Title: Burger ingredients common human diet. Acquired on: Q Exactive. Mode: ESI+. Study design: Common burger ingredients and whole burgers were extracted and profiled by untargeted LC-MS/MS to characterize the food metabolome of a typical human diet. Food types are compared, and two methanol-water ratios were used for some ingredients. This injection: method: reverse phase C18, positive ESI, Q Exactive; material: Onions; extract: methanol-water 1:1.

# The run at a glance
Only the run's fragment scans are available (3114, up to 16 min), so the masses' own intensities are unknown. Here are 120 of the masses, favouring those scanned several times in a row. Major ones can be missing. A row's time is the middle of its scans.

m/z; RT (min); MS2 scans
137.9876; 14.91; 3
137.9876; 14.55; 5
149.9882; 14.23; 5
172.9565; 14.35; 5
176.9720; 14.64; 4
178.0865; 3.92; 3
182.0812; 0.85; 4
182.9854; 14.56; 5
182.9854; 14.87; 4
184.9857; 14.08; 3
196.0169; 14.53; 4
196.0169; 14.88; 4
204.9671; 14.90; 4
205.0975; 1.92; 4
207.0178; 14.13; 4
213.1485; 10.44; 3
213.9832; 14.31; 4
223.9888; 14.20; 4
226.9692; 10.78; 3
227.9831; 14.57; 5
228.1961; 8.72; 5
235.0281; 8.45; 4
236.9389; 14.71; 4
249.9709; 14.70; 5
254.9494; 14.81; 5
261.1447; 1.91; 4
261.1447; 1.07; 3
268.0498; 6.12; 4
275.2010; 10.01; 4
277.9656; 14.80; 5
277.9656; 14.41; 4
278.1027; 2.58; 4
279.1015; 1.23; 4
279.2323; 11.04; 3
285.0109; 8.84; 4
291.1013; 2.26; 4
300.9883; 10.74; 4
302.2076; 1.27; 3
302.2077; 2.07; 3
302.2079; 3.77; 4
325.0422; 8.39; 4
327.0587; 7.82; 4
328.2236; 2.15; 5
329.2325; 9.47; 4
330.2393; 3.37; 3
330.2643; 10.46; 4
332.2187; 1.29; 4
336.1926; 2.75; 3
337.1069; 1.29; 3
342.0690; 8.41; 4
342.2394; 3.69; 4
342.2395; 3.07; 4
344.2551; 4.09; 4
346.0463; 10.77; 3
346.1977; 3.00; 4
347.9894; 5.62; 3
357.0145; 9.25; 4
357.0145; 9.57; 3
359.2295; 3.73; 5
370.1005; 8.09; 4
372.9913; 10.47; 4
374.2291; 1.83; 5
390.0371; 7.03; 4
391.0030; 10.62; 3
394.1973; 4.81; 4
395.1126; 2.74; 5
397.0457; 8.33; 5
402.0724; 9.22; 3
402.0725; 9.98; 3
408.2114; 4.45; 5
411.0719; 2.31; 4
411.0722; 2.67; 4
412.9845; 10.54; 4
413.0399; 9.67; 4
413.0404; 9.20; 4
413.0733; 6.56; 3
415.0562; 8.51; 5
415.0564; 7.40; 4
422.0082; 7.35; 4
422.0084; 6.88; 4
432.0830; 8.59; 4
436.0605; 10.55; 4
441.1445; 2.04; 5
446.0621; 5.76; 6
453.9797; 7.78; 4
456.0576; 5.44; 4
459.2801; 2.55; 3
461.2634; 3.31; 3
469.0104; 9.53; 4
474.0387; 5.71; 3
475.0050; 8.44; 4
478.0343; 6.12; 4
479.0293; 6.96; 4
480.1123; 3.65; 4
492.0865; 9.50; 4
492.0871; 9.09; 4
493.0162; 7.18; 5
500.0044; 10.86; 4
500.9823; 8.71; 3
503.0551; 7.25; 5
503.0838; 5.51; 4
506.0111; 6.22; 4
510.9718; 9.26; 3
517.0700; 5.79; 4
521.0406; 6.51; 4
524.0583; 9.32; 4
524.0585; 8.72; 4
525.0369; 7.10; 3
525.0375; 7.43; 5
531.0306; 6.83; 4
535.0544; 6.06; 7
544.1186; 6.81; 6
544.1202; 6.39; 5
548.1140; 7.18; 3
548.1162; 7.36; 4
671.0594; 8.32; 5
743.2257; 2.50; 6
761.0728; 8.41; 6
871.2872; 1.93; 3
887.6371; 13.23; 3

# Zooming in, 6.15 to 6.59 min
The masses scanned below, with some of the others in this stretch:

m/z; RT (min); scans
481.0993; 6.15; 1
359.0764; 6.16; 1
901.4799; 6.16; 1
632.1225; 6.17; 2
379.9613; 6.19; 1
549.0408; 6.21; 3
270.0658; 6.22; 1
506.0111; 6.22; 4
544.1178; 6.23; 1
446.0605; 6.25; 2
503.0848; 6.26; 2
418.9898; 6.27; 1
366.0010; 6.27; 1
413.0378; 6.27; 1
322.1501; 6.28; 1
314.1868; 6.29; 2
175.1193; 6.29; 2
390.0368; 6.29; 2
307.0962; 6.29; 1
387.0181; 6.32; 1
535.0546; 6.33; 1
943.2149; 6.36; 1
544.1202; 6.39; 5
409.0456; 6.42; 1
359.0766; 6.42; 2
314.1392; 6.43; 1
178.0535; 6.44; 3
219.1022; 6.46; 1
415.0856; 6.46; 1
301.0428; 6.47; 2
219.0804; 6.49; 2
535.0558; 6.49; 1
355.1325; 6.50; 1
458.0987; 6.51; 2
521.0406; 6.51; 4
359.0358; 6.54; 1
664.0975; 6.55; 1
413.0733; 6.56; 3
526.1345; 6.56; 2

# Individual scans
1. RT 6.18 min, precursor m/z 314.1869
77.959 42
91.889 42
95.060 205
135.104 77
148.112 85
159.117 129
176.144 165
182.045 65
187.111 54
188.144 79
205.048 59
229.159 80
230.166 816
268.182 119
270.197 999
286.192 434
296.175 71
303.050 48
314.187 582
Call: Ion formula C18H24N3O2+; adduct and structure open.
Fragment ions:
  314.187 C18H24N3O2+ (precursor)
  286.192 C17H24N3O+ (loss of CO)
  270.197 C17H24N3+ (loss of CO2)
  268.182 C17H22N3+ (loss of CH2O2)
  230.166 C14H20N3+ (loss of C4H4O2)
  229.159 C16H21O+ (loss of C2H3N3O)
  188.144 C13H18N+ (loss of C5H6N2O2)
  176.144 C12H18N+ (loss of C6H6N2O2)
  159.117 C12H15+ (loss of C6H9N3O2)
  148.112 C10H14N+ (loss of C8H10N2O2)
  95.060 C5H7N2+

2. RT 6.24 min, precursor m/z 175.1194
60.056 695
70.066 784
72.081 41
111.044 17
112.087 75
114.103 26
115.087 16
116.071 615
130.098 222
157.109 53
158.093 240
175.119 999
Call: Putatively Arginine (C6H14N4O2, [M+H]+): N(CCCC(N)C(=O)O)C(=N)N. Belongs to Carboxylic acids and derivatives.
Fragment ions:
  175.119 C6H15N4O2+ (precursor)
  158.093 C6H12N3O2+ (loss of NH3)
  157.109 C6H13N4O+ (loss of H2O)
  130.098 C5H12N3O+ (loss of CH3NO)
  116.071 C5H10NO2+ (piece *CCCC(N)C(=O)O)
  115.087 C5H11N2O+ (loss of CH4N2O)
  114.103 C5H12N3+ (loss of CH3NO2)
  112.087 C5H10N3+ (loss of CH5NO2)
  72.081 C4H10N+ (loss of C2H5N3O2)
  70.066 C4H8N+ (loss of C2H7N3O2)

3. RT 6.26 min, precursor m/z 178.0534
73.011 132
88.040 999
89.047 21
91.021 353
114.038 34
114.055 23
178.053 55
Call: Likely formula C6H11NO3S ([M+H]+, ion C6H12NO3S+). Class: Carboxylic acids and derivatives.
Chance of each structure for C6H11NO3S [M+H]+:
  0.29 S-(1-Propenyl)-cysteine sulfoxide, CC=C[S+]([O-])CC(N)C(=O)O
  0.11 5-methyl-1-oxo-1,4-thiazinane-2-carboxylic acid, CC1C[S+]([O-])C(C(=O)O)CN1
  0.06 5-methyl-1-oxido-1,4-thiazinan-1-ium-3-carboxylic acid, CC1C[S+]([O-])CC(C(=O)O)N1
  0.54 something else
Fragment ions:
  178.053 C6H12NO3S+ (precursor)
  91.021 C3H7OS+ (loss of C3H5NO2)
  88.040 C3H6NO2+ (loss of C3H6OS)
  73.011 C3H5S+ (loss of C3H7NO3)

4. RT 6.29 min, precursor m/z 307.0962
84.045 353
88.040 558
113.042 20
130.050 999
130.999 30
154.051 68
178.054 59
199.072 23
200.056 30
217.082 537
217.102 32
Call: [M+H]+ of C11H18N2O6S; best candidate, uncertain: Glutamyl-S-(C3H5)-Cysteine sulfoxide, CC=C[S+]([O-])CC(NC(=O)CCC(N)C(=O)O)C(=O)O.
Chance of each structure for C11H18N2O6S [M+H]+:
  0.60 Glutamyl-S-(C3H5)-Cysteine sulfoxide, CC=C[S+]([O-])CC(NC(=O)CCC(N)C(=O)O)C(=O)O
  0.40 something else
Fragment ions:
  217.082 C8H13N2O5+ (loss of C3H6OS)
  178.054 C6H12NO3S+ (loss of C5H7NO3)
  154.051 C7H8NO3+ (loss of C4H11NO3S)
  130.050 C5H8NO3+ (loss of C6H11NO3S)
  88.040 C3H6NO2+
  84.045 C4H6NO+

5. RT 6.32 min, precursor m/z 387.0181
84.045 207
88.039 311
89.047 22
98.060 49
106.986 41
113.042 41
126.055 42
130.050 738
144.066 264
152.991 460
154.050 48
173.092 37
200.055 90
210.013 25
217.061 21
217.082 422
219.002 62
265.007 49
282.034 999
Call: Small ions: 144.066 C6H10NO3+, 130.050 C5H8NO3+, 88.039 C3H6NO2+, 84.045 C4H6NO+. Often a marker: 84.045 (glutamate or glutamine fragment); isomers are possible. Formula: undetermined. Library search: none.

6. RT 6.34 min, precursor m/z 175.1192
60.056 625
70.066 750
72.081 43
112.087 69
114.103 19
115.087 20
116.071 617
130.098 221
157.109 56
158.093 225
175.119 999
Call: Neutral formula C6H14N4O2 ([M+H]+); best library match Arginine, SMILES N=C(N)NCCCC(N)C(=O)O. Regioisomers cannot be ruled out by MS2. Compound class: Carboxylic acids and derivatives.
Fragment ions:
  175.119 C6H15N4O2+ (precursor)
  158.093 C6H12N3O2+ (loss of NH3)
  157.109 C6H13N4O+ (loss of H2O)
  130.098 C5H12N3O+ (loss of CH3NO)
  116.071 C5H10NO2+ (piece *CCCC(N)C(=O)O)
  115.087 C5H11N2O+ (loss of CH4N2O)
  114.103 C5H12N3+ (loss of CH3NO2)
  112.087 C5H10N3+ (loss of CH5NO2)
  72.081 C4H10N+ (loss of C2H5N3O2)
  70.066 C4H8N+ (loss of C2H7N3O2)

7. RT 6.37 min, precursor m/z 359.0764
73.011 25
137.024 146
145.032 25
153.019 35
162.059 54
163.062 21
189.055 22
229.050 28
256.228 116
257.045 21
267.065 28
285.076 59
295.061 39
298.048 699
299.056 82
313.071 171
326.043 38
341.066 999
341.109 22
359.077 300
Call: Likely formula C18H14O8 ([M+H]+, ion C18H15O8+).
Fragment ions:
  359.077 C18H15O8+ (precursor)
  341.066 C18H13O7+ (loss of H2O)
  313.071 C17H13O6+ (loss of CH2O2)
  299.056 C16H11O6+ (loss of C2H4O2)
  298.048 C16H10O6+•
  285.076 C16H13O5+ (loss of C2H2O3)
  137.024 C7H5O3+

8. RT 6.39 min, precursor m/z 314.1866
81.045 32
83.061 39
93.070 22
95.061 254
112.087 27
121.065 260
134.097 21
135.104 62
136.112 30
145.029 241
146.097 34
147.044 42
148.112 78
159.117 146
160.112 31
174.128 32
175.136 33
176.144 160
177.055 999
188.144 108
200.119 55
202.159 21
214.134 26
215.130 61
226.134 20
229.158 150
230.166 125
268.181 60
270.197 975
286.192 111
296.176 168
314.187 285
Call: Tentative composition C18H24N3O2+.
Fragment ions:
  314.187 C18H24N3O2+ (precursor)
  296.176 C18H22N3O+ (loss of H2O)
  286.192 C17H24N3O+ (loss of CO)
  270.197 C17H24N3+ (loss of CO2)
  268.181 C17H22N3+ (loss of CH2O2)
  230.166 C14H20N3+ (loss of C4H4O2)
  229.158 C14H19N3+•
  200.119 C12H14N3+ (loss of C6H10O2)
  188.144 C13H18N+ (loss of C5H6N2O2)
  176.144 C12H18N+ (loss of C6H6N2O2)
  159.117 C12H15+ (loss of C6H9N3O2)
  148.112 C10H14N+ (loss of C8H10N2O2)
  147.044 C9H7O2+ (loss of C9H17N3)
  145.029 C9H5O2+ (loss of C9H19N3)
  121.065 C8H9O+ (loss of C10H15N3O)
  95.061 C5H7N2+

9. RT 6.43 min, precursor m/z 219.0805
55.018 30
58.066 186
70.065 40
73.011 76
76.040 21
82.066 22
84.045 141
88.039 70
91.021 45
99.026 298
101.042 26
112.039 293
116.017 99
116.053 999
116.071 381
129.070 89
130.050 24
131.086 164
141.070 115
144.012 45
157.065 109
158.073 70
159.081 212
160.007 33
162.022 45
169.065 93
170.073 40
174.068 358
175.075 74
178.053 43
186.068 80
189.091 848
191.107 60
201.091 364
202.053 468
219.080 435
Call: Likely formula C8H14N2O3S ([M+H]+, ion C8H15N2O3S+). Class: Carboxylic acids and derivatives. A better scan would help confirm this.
Chance of each structure for C8H14N2O3S [M+H]+:
  0.10 CC1(C)NC(C(=O)NCC(=O)O)CS1 (in silico)
  0.04 C=CCSCC(N)C(=O)NCC(=O)O (in silico)
  0.86 something else
Fragment ions:
  219.080 C8H15N2O3S+ (precursor)
  202.053 C8H12NO3S+ (loss of NH3)
  178.053 C6H12NO3S+ (loss of C2H3N)
  169.065 C4H13N2O3S+ (loss of C4H2)
  162.022 C5H8NO3S+ (loss of C3H7N)
  144.012 C5H6NO2S+ (loss of C3H9NO)
  116.071 C5H10NO2+ (loss of C3H5NOS)
  116.053 C5H10NS+ (loss of C3H5NO3)
  116.017 C4H6NOS+ (loss of C4H9NO2)
  112.039 C5H6NO2+ (loss of C3H9NOS)
  99.026 C5H7S+ (loss of C3H8N2O3)
  91.021 C3H7OS+ (loss of C5H8N2O2)
  88.039 C3H6NO2+ (loss of C5H9NOS)
  84.045 C4H6NO+ (loss of C4H9NO2S)
  73.011 C3H5S+ (loss of C5H10N2O3)
  58.066 C3H8N+ (loss of C5H7NO3S)

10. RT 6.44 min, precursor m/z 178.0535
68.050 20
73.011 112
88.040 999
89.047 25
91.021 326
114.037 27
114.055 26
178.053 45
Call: Likely formula C6H11NO3S ([M+H]+, ion C6H12NO3S+). Class: Carboxylic acids and derivatives.
Chance of each structure for C6H11NO3S [M+H]+:
  0.29 S-(1-Propenyl)-cysteine sulfoxide, CC=C[S+]([O-])CC(N)C(=O)O
  0.11 5-methyl-1-oxo-1,4-thiazinane-2-carboxylic acid, CC1C[S+]([O-])C(C(=O)O)CN1
  0.06 5-methyl-1-oxido-1,4-thiazinan-1-ium-3-carboxylic acid, CC1C[S+]([O-])CC(C(=O)O)N1
  0.54 something else
Fragment ions:
  178.053 C6H12NO3S+ (precursor)
  91.021 C3H7OS+ (loss of C3H5NO2)
  88.040 C3H6NO2+ (loss of C3H6OS)
  73.011 C3H5S+ (loss of C3H7NO3)

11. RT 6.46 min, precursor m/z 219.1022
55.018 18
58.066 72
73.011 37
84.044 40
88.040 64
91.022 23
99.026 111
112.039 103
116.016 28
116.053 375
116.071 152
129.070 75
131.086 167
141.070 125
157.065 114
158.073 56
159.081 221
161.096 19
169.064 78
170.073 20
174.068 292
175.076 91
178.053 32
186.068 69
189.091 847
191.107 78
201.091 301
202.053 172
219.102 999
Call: Likely formula C13H14O3 ([M+H]+, ion C13H15O3+).
Fragment ions:
  219.102 C13H15O3+ (precursor)
  201.091 C13H13O2+ (loss of H2O)
  191.107 C12H15O2+ (loss of CO)
  189.091 C12H13O2+ (loss of CH2O)
  175.076 C11H11O2+ (loss of C2H4O)
  174.068 C11H10O2+•
  169.064 C12H9O+
  159.081 C11H11O+ (loss of C2H4O2)
  157.065 C11H9O+ (loss of C2H6O2)
  141.070 C11H9+ (loss of C2H6O3)
  131.086 C10H11+ (loss of C3H4O3)
  129.070 C10H9+ (loss of C3H6O3)

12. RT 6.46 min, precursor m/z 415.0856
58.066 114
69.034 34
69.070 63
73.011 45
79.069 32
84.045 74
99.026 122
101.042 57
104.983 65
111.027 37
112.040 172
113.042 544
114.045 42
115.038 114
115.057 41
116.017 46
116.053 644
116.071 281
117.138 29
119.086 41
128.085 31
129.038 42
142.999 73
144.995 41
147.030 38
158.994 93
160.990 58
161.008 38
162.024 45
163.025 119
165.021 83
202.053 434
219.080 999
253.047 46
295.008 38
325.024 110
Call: Small ions: 116.071 C5H10NO2+, 112.040 C5H6NO2+, 84.045 C4H6NO+, 69.070 C5H9+, 58.066 C3H8N+. Formula: undetermined. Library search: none.

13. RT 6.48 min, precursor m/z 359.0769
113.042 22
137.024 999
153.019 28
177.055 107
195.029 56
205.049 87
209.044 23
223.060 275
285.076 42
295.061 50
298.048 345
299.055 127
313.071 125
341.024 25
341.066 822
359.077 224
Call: Ion formula C18H15O8+; adduct and structure open.
Fragment ions:
  359.077 C18H15O8+ (precursor)
  341.066 C18H13O7+ (loss of H2O)
  313.071 C17H13O6+ (loss of CH2O2)
  299.055 C16H11O6+ (loss of C2H4O2)
  298.048 C16H10O6+•
  295.061 C17H11O5+ (loss of CH2O2 + H2O)
  285.076 C16H13O5+ (loss of C2H2O3)
  223.060 C11H11O5+ (loss of C7H4O3)
  205.049 C11H9O4+ (loss of C7H6O4)
  195.029 C9H7O5+ (loss of C9H8O3)
  177.055 C10H9O3+ (loss of C8H6O5)
  137.024 C7H5O3+

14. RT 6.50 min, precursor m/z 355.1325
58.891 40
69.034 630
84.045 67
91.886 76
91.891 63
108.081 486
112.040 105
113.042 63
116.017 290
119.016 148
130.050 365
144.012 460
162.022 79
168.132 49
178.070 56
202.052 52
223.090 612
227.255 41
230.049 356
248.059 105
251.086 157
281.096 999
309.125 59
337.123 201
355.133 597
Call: Likely formula C16H22N2O5S ([M+H]+, ion C16H23N2O5S+).
Fragment ions:
  355.133 C16H23N2O5S+ (precursor)
  337.123 C16H21N2O4S+ (loss of H2O)
  281.096 C13H17N2O3S+ (loss of C3H6O2)
  251.086 C12H15N2O2S+ (loss of C4H8O3)
  248.059 C9H14NO5S+ (loss of C7H9N)
  230.049 C9H12NO4S+ (loss of C7H11NO)
  223.090 C11H15N2OS+ (loss of C5H8O4)
  178.070 C10H12NS+ (loss of C6H11NO5)
  162.022 C5H8NO3S+ (loss of C11H15NO2)
  144.012 C5H6NO2S+
  130.050 C5H8NO3+
  119.016 C4H7O2S+
  116.017 C4H6NOS+
  113.042 C6H9S+
  112.040 C5H6NO2+
  108.081 C7H10N+
  84.045 C4H6NO+
  69.034 C4H5O+

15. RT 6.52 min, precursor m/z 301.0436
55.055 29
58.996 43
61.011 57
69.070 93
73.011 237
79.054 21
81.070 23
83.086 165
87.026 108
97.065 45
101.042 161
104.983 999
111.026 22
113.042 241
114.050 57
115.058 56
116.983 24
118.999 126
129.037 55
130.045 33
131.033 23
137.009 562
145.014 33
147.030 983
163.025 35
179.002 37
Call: Small ions: 83.086 C6H11+, 69.070 C5H9+. Formula: undetermined. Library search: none.

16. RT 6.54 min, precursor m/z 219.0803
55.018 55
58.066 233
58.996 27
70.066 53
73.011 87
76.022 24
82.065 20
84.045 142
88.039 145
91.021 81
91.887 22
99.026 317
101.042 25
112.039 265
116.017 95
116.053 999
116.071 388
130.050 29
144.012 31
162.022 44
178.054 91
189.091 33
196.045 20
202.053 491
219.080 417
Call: Ion formula C8H15N2O3S+; adduct and structure open. Class: Carboxylic acids and derivatives.
Fragment ions:
  219.080 C8H15N2O3S+ (precursor)
  202.053 C8H12NO3S+ (loss of NH3)
  178.054 C6H12NO3S+ (loss of C2H3N)
  162.022 C5H8NO3S+ (loss of C3H7N)
  116.071 C5H10NO2+ (loss of C3H5NOS)
  116.053 C5H10NS+ (loss of C3H5NO3)
  116.017 C4H6NOS+ (loss of C4H9NO2)
  112.039 C5H6NO2+ (loss of C3H9NOS)
  99.026 C5H7S+ (loss of C3H8N2O3)
  91.021 C3H7OS+ (loss of C5H8N2O2)
  88.039 C3H6NO2+ (loss of C5H9NOS)
  84.045 C4H6NO+ (loss of C4H9NO2S)
  73.011 C3H5S+ (loss of C5H10N2O3)
  70.066 C4H8N+ (loss of C4H7NO3S)
  58.066 C3H8N+ (loss of C5H7NO3S)
  55.018 C3H3O+ (loss of C5H12N2O2S)

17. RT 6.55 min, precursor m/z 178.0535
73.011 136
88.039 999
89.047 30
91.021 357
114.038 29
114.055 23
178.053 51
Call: Likely formula C6H11NO3S ([M+H]+, ion C6H12NO3S+). Class: Carboxylic acids and derivatives.
Chance of each structure for C6H11NO3S [M+H]+:
  0.29 S-(1-Propenyl)-cysteine sulfoxide, CC=C[S+]([O-])CC(N)C(=O)O
  0.11 5-methyl-1-oxo-1,4-thiazinane-2-carboxylic acid, CC1C[S+]([O-])C(C(=O)O)CN1
  0.06 5-methyl-1-oxido-1,4-thiazinan-1-ium-3-carboxylic acid, CC1C[S+]([O-])CC(C(=O)O)N1
  0.54 something else
Fragment ions:
  178.053 C6H12NO3S+ (precursor)
  91.021 C3H7OS+ (loss of C3H5NO2)
  88.039 C3H6NO2+ (loss of C3H6OS)
  73.011 C3H5S+ (loss of C3H7NO3)

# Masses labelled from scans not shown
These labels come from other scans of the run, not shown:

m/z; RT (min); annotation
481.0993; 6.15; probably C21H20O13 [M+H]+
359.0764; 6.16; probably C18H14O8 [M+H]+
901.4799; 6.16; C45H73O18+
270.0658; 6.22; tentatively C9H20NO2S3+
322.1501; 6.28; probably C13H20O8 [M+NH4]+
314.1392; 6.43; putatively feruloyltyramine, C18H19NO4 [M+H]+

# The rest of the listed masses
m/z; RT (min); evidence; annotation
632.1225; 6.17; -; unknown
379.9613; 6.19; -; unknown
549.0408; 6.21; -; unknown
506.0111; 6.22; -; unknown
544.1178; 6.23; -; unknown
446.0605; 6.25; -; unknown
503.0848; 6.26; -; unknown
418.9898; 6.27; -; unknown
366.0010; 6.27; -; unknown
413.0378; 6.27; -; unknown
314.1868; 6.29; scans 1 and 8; C18H24N3O2+
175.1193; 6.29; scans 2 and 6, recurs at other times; putatively Arginine, C6H14N4O2 [M+H]+ (perhaps background, or a peak's tail)
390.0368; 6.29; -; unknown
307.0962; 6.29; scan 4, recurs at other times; tentatively Glutamyl-S-(C3H5)-Cysteine sulfoxide, C11H18N2O6S [M+H]+ (perhaps background, or a peak's tail)
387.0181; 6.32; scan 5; unknown
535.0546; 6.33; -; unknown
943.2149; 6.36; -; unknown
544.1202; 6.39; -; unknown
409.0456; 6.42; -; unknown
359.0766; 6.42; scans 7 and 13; probably C18H14O8 [M+H]+
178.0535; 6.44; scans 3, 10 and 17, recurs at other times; probably C6H11NO3S [M+H]+ (perhaps background, or a peak's tail)
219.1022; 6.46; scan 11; probably C13H14O3 [M+H]+
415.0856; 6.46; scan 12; unknown
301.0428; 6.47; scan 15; unknown
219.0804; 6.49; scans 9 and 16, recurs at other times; probably C8H14N2O3S [M+H]+ (perhaps background, or a peak's tail)
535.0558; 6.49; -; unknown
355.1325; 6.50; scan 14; probably C16H22N2O5S [M+H]+
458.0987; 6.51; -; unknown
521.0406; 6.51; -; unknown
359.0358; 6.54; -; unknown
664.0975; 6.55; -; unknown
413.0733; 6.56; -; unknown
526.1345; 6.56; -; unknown